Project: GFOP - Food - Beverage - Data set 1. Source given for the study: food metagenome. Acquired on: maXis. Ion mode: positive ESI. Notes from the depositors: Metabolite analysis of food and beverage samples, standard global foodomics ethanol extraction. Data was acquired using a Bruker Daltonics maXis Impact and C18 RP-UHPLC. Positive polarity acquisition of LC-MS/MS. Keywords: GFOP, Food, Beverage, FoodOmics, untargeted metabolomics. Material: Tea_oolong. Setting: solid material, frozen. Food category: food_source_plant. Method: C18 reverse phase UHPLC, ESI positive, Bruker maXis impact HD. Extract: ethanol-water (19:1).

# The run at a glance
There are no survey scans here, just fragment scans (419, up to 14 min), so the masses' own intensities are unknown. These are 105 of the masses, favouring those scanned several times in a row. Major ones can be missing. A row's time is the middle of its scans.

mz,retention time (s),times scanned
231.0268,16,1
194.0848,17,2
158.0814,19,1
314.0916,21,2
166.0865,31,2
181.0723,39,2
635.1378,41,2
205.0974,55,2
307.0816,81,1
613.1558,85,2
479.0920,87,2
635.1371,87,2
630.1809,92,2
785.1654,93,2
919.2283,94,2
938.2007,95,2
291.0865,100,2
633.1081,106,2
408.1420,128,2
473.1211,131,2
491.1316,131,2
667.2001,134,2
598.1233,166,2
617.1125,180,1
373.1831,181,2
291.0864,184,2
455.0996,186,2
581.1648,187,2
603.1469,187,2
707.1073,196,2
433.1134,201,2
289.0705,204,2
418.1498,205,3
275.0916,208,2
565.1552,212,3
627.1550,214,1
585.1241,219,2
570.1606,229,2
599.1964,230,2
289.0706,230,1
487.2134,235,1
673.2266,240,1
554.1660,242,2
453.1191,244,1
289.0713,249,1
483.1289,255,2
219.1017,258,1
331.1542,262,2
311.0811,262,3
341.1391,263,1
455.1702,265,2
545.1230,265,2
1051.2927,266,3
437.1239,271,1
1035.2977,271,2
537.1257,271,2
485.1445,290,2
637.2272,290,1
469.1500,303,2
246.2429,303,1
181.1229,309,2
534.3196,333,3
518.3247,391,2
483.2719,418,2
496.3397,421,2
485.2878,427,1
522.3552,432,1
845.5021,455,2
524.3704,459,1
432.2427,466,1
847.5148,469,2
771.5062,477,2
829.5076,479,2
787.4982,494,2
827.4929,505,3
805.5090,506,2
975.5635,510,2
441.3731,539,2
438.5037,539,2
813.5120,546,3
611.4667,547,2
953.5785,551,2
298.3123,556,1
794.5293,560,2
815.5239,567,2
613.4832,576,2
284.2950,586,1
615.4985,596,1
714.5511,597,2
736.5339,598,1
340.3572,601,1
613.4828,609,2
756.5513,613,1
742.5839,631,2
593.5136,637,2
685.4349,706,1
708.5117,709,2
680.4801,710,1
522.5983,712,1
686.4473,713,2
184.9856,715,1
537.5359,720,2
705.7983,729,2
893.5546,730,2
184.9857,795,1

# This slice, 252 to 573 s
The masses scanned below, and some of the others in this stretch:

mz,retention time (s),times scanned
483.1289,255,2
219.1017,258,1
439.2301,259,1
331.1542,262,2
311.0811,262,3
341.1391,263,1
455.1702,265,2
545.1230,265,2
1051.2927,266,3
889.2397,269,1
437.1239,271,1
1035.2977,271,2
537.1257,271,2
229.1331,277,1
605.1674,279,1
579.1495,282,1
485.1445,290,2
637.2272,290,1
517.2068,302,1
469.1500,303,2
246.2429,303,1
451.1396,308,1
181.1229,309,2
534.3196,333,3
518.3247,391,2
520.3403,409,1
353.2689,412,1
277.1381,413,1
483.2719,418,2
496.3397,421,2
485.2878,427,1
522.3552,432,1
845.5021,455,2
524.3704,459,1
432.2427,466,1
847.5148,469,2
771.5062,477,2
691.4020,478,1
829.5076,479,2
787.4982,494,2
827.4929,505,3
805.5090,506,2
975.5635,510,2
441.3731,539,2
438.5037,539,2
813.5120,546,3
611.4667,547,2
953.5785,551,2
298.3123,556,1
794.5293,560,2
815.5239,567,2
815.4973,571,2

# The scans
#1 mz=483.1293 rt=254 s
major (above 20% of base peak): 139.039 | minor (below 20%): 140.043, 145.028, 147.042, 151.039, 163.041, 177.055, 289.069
Ion formula probably C25H23O10+. Another ion of the same compound would help confirm this.
Peak assignments: 139.039: C7H7O3+; 145.028: C9H5O2+; 151.039: C8H7O3+; 177.055: C10H9O3+

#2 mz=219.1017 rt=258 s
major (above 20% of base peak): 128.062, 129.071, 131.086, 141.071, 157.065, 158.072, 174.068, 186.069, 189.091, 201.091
Composition C13H15O3+; not identified further.
Peak assignments: 128.062: C10H8+•; 129.071: C10H9+ (C3H6O3 lost); 131.086: C10H11+ (C3H4O3 lost); 141.071: C11H9+ (C2H6O3 lost); 157.065: C11H9O+ (C2H6O2 lost); 158.072: C11H10O+•; 174.068: C11H10O2+•; 186.069: C12H10O2+•; 189.091: C12H13O2+ (CH2O lost); 201.091: C13H13O2+ (H2O lost)

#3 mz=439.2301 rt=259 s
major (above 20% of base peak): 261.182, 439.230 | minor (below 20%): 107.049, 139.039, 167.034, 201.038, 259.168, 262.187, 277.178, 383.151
Ion C21H36NaO8+, likely [M+Na]+ of C21H36O8; structure open.
Peak assignments: 107.049: C7H7O+; 139.039: C7H7O3+; 167.034: C8H7O4+; 201.038: C6H10NaO6+; 259.168: C15H24NaO2+; 261.182: C15H26NaO2+; 277.178: C15H26NaO3+; 439.230: C21H36NaO8+ (precursor)

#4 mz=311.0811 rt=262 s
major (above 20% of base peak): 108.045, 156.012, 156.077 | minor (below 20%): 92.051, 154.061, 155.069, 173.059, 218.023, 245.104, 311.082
[M+H]+ of C12H14N4O4S, probably Sulfadimethoxine, COc1cc(NS(=O)(=O)c2ccc(N)cc2)nc(OC)n1. Likely class: Benzene and substituted derivatives.
Ranked candidates for C12H14N4O4S [M+H]+: Sulfadimethoxine, COc1cc(NS(=O)(=O)c2ccc(N)cc2)nc(OC)n1: 0.79; sulphamoprine, COc1cc(OC)nc(NS(=O)(=O)c2ccc(N)cc2)n1: 0.09; Sulfadoxine, COc1ncnc(NS(=O)(=O)c2ccc(N)cc2)c1OC: 0.05; something else: 0.07
Peak assignments: 92.051: C6H6N+ (*c1ccc(N)cc1); 108.045: C6H6NO+; 154.061: C6H8N3O2+ (*Nc1cc(OC)nc(OC)n1); 156.012: C6H6NO2S+ (*S(=O)(=O)c1ccc(N)cc1); 156.077: C6H10N3O2+ (*Nc1cc(OC)nc(OC)n1); 218.023: C6H8N3O4S+ (*S(=O)(=O)Nc1cc(OC)nc(OC)n1); 245.104: C12H13N4O2+ (H2O2S lost); 311.082: C12H15N4O4S+ (precursor)

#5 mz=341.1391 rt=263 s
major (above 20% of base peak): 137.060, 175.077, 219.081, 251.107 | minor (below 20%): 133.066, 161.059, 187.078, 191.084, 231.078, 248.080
Composition C20H21O5+; not identified further.
Ranked candidates for C20H22O6 [M+H-H2O]+: Dehydrodiconiferyl alcohol, COc1cc(C2Oc3c(OC)cc(C=CCO)cc3C2CO)ccc1O: 0.09; COc1cc(C2Oc3cc(C=CCO)cc(OC)c3C2CO)ccc1O: 0.03; something else: 0.88
Peak assignments: 137.060: C8H9O2+; 161.059: C10H9O2+; 175.077: C11H11O2+; 219.081: C16H11O+; 251.107: C17H15O2+ (C3H6O3 lost)

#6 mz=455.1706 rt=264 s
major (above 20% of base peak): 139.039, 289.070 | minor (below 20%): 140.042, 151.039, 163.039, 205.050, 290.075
Ion formula probably C25H27O8+.
Peak assignments: 139.039: C7H7O3+; 151.039: C8H7O3+; 163.039: C9H7O3+; 205.050: C11H9O4+; 289.070: C15H13O6+

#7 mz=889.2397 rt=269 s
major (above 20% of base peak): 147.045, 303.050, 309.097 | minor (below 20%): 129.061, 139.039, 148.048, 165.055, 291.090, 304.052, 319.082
Tentative: camelliquercetiside C (C41H44O22, [M+H]+), CC1OC(OCC2OC(Oc3c(-c4ccc(O)c(O)c4)oc4cc(O)cc(O)c4c3=O)C(OC(=O)C=Cc3ccc(O)cc3)C(OC3OCC(O)C(O)C3O)C2O)C(O)C(O)C1O, or a close isomer. Belongs to Phenylpropanoids and polyketides > Flavonoids.
Peak assignments: 147.045: C9H7O2+; 165.055: C9H9O3+; 303.050: C15H11O7+; 309.097: C15H17O7+

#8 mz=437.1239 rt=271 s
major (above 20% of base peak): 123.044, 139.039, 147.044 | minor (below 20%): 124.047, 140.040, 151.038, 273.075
Ion C24H21O8+, likely [M+H]+ of C24H20O8; structure open. Likely class: Flavonoids.
Ranked candidates for C24H20O8 [M+H]+: O=C(C=Cc1ccc(O)cc1)OC1Cc2c(O)cc(O)cc2OC1c1ccc(O)c(O)c1 (in silico): 0.20; something else: 0.80
Peak assignments: 123.044: C7H7O2+; 139.039: C7H7O3+; 147.044: C9H7O2+; 151.038: C8H7O3+; 273.075: C15H13O5+

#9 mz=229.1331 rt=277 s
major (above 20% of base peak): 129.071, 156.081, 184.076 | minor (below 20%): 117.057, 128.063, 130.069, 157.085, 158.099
Ion C14H17N2O+, likely [M+H]+ of C14H16N2O; structure open. Likely class: Indoles and derivatives.
Peak assignments: 129.071: C10H9+; 156.081: C11H10N+ (C3H7NO lost); 184.076: C12H10NO+ (C2H7N lost)

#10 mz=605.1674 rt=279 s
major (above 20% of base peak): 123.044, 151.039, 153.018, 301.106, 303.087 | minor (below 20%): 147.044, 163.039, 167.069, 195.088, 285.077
Ion formula probably C32H29O12+.
Peak assignments: 123.044: C7H7O2+; 147.044: C9H7O2+; 151.039: C8H7O3+; 153.018: C7H5O4+; 163.039: C9H7O3+; 285.077: C16H13O5+; 303.087: C16H15O6+

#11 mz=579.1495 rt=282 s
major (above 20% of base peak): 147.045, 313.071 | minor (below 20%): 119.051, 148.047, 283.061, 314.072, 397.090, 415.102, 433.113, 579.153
Ion C30H27O12+, likely [M+H]+ of C30H26O12; structure open. Likely class: Flavonoids.
Ranked candidates for C30H26O12 [M+H]+: Vitexin 2''-O-p-coumarate, O=C(C=Cc1ccc(O)cc1)OC1C(c2c(O)cc(O)c3c(=O)cc(-c4ccc(O)cc4)oc23)OC(CO)C(O)C1O: 0.32; O=C(C=Cc1ccc(O)cc1)OCC1OC(c2c(O)cc(O)c3c(=O)cc(-c4ccc(O)cc4)oc23)C(O)C(O)C1O (in silico): 0.14; something else: 0.54
Peak assignments: 147.045: C9H7O2+; 283.061: C16H11O5+; 313.071: C17H13O6+; 415.102: C21H19O9+; 433.113: C21H21O10+; 579.153: C30H27O12+ (precursor)

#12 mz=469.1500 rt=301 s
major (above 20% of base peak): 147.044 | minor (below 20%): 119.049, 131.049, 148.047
Ion C25H25O9+, likely [M+H]+ of C25H24O9; structure open.
Ranked candidates for C25H24O9 [M+H]+: O=C(C=Cc1ccccc1)OC1CC(O)(C(=O)O)CC(OC(=O)C=Cc2ccc(O)cc2)C1O (in silico): 0.10; O=C(C=Cc1ccccc1)OC1CC(O)(C(=O)O)CC(O)C1OC(=O)C=Cc1ccc(O)cc1 (in silico): 0.04; something else: 0.86
Peak assignments: 119.049: C8H7O+; 131.049: C9H7O+; 147.044: C9H7O2+

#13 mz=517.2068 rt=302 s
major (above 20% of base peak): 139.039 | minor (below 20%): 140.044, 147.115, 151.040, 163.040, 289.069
Ion C27H33O10+, likely [M+H]+ of C27H32O10; structure open. Likely class: Flavonoids.
Peak assignments: 139.039: C7H7O3+; 151.040: C8H7O3+; 163.040: C9H7O3+

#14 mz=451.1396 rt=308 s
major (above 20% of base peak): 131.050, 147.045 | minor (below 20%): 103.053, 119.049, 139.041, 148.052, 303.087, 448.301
Ion C25H23O8+, likely [M+H]+ of C25H22O8; structure open.
Peak assignments: 119.049: C8H7O+; 131.050: C9H7O+; 147.045: C9H7O2+; 303.087: C16H15O6+

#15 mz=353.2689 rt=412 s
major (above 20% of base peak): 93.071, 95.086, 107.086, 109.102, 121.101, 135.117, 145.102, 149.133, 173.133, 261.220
Composition C21H37O4+; not identified further. Likely class: Fatty Acyls.
Peak assignments: 93.071: C7H9+; 95.086: C7H11+; 107.086: C8H11+; 109.102: C8H13+; 121.101: C9H13+; 135.117: C10H15+; 145.102: C11H13+; 149.133: C11H17+; 173.133: C13H17+

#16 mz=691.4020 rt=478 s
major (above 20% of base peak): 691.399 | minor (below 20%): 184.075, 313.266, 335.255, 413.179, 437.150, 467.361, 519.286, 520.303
Ion C39H48FN10O+; neutral C39H47FN10O, RDBE 21; structure open.
Peak assignments: 313.266: C18H34FN2O+; 335.255: C17H31N6O+; 437.150: C23H16FN9+•; 691.399: C39H48FN10O+ (precursor)

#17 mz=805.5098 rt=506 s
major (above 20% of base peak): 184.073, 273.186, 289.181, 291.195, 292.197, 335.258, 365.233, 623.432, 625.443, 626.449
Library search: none. No formula scored well.

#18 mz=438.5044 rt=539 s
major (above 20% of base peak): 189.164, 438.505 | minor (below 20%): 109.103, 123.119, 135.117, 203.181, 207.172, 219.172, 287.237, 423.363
Ion formula probably C30H64N+.

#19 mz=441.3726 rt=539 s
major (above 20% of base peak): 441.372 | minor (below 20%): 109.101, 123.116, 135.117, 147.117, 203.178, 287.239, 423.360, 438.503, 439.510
Composition C30H49O2+; not identified further.

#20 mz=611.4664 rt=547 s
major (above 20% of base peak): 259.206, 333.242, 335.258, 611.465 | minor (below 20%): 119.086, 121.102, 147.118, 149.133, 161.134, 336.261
Composition C39H63O5+; not identified further.
Peak assignments: 119.086: C9H11+; 121.102: C9H13+; 147.118: C11H15+; 149.133: C11H17+; 259.206: C18H27O+; 333.242: C21H33O3+; 335.258: C21H35O3+; 611.465: C39H63O5+ (precursor)

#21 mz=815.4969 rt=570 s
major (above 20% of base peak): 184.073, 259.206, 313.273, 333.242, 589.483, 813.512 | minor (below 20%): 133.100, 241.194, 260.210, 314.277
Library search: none. No formula scored well.

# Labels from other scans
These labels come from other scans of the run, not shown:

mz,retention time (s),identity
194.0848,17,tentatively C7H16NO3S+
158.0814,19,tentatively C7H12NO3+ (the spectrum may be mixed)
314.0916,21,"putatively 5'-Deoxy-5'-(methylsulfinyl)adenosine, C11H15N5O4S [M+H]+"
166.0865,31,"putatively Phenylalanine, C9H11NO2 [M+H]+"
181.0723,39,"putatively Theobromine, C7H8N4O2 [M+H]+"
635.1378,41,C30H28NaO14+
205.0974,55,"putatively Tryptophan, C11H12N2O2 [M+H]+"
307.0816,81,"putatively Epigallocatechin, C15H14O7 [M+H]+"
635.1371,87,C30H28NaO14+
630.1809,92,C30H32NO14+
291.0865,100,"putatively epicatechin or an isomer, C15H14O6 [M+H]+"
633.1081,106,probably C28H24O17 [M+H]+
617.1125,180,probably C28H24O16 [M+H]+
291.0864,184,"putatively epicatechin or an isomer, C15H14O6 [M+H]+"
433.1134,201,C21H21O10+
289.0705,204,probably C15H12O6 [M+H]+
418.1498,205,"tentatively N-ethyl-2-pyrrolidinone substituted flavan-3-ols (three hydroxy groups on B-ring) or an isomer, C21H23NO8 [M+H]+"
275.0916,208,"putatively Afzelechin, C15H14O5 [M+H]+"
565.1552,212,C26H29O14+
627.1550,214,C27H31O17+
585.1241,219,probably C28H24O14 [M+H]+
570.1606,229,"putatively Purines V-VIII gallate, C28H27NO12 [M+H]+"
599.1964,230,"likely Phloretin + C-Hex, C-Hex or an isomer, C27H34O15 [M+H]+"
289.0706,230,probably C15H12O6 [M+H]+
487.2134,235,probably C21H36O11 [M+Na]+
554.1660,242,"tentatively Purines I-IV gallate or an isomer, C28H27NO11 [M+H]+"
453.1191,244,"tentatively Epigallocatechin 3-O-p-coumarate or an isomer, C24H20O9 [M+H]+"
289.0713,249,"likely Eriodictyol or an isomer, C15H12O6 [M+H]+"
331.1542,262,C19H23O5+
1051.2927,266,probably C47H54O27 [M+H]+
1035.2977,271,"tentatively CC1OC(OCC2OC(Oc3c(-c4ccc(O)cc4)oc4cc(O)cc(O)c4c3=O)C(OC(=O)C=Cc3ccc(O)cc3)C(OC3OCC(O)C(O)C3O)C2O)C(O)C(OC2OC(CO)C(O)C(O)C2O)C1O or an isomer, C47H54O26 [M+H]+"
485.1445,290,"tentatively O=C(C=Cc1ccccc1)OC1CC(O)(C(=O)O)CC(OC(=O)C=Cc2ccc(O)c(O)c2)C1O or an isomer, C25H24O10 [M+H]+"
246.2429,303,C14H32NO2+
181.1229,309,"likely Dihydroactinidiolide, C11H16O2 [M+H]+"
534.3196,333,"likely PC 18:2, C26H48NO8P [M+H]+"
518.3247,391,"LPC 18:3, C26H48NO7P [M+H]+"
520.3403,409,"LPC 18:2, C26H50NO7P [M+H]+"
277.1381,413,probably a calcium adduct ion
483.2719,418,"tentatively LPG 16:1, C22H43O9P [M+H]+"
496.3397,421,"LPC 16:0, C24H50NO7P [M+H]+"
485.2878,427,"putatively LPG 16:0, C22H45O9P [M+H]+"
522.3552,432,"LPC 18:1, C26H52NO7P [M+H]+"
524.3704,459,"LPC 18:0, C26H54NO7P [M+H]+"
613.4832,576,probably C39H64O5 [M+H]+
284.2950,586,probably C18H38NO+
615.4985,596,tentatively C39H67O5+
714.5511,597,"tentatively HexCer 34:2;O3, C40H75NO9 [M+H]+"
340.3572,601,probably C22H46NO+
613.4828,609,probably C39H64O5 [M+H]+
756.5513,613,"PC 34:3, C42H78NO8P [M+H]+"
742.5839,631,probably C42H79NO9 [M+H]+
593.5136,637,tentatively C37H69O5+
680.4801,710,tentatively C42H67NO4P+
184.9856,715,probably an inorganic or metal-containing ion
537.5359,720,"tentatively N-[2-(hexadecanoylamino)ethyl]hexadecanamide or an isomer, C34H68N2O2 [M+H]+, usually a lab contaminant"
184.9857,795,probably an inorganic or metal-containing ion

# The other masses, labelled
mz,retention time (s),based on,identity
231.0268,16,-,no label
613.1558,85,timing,probably [2M+H]+ of the molecule that gives 307.0816 (putatively Epigallocatechin)
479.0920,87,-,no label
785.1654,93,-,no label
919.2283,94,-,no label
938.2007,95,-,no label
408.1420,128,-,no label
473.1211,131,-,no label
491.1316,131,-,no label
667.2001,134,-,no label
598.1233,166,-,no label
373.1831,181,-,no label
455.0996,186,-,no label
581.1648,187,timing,probably [2M+H]+ of the molecule that gives 291.0864 (putatively epicatechin or an isomer)
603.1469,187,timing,probably [2M+Na]+ of the molecule that gives 291.0864 (putatively epicatechin or an isomer)
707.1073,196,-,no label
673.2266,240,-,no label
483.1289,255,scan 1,tentatively C25H23O10+
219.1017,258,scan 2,C13H15O3+
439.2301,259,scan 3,probably C21H36O8 [M+Na]+
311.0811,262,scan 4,"likely Sulfadimethoxine, C12H14N4O4S [M+H]+, often an added standard"
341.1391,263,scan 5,C20H21O5+
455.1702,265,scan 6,tentatively C25H27O8+
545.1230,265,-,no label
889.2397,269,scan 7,"tentatively camelliquercetiside C or an isomer, C41H44O22 [M+H]+"
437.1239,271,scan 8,probably C24H20O8 [M+H]+
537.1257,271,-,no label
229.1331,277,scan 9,probably C14H16N2O [M+H]+
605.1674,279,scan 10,tentatively C32H29O12+
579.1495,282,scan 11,probably C30H26O12 [M+H]+
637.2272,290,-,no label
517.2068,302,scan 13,probably C27H32O10 [M+H]+
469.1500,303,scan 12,probably C25H24O9 [M+H]+
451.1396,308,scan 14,probably C25H22O8 [M+H]+
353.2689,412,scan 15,C21H37O4+
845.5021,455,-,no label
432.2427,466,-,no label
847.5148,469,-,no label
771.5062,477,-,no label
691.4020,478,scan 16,C39H48FN10O+
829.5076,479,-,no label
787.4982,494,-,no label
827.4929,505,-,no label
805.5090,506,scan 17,no label
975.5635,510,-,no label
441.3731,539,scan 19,probably C30H49O2+
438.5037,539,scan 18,tentatively C30H64N+
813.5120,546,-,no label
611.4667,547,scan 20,C39H63O5+
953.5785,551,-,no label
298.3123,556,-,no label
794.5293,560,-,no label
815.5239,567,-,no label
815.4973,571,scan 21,no label
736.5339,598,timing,probably [M+Na]+ of the molecule that gives 714.5511 (tentatively HexCer 34:2;O3)
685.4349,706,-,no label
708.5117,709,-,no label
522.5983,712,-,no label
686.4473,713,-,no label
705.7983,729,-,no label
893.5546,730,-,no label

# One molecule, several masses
- At 81 s, 2 masses probably come from one molecule, putatively Epigallocatechin (C15H14O7): 307.0816 [M+H]+ and 613.1558 [2M+H]+.
- At 184 s, 3 masses probably come from one molecule, putatively epicatechin or an isomer (C15H14O6): 291.0864 [M+H]+, 581.1648 [2M+H]+ and 603.1469 [2M+Na]+.
- At 597 s, 2 masses probably come from one molecule, tentatively HexCer 34:2;O3 (C40H75NO9): 714.5511 [M+H]+ and 736.5339 [M+Na]+.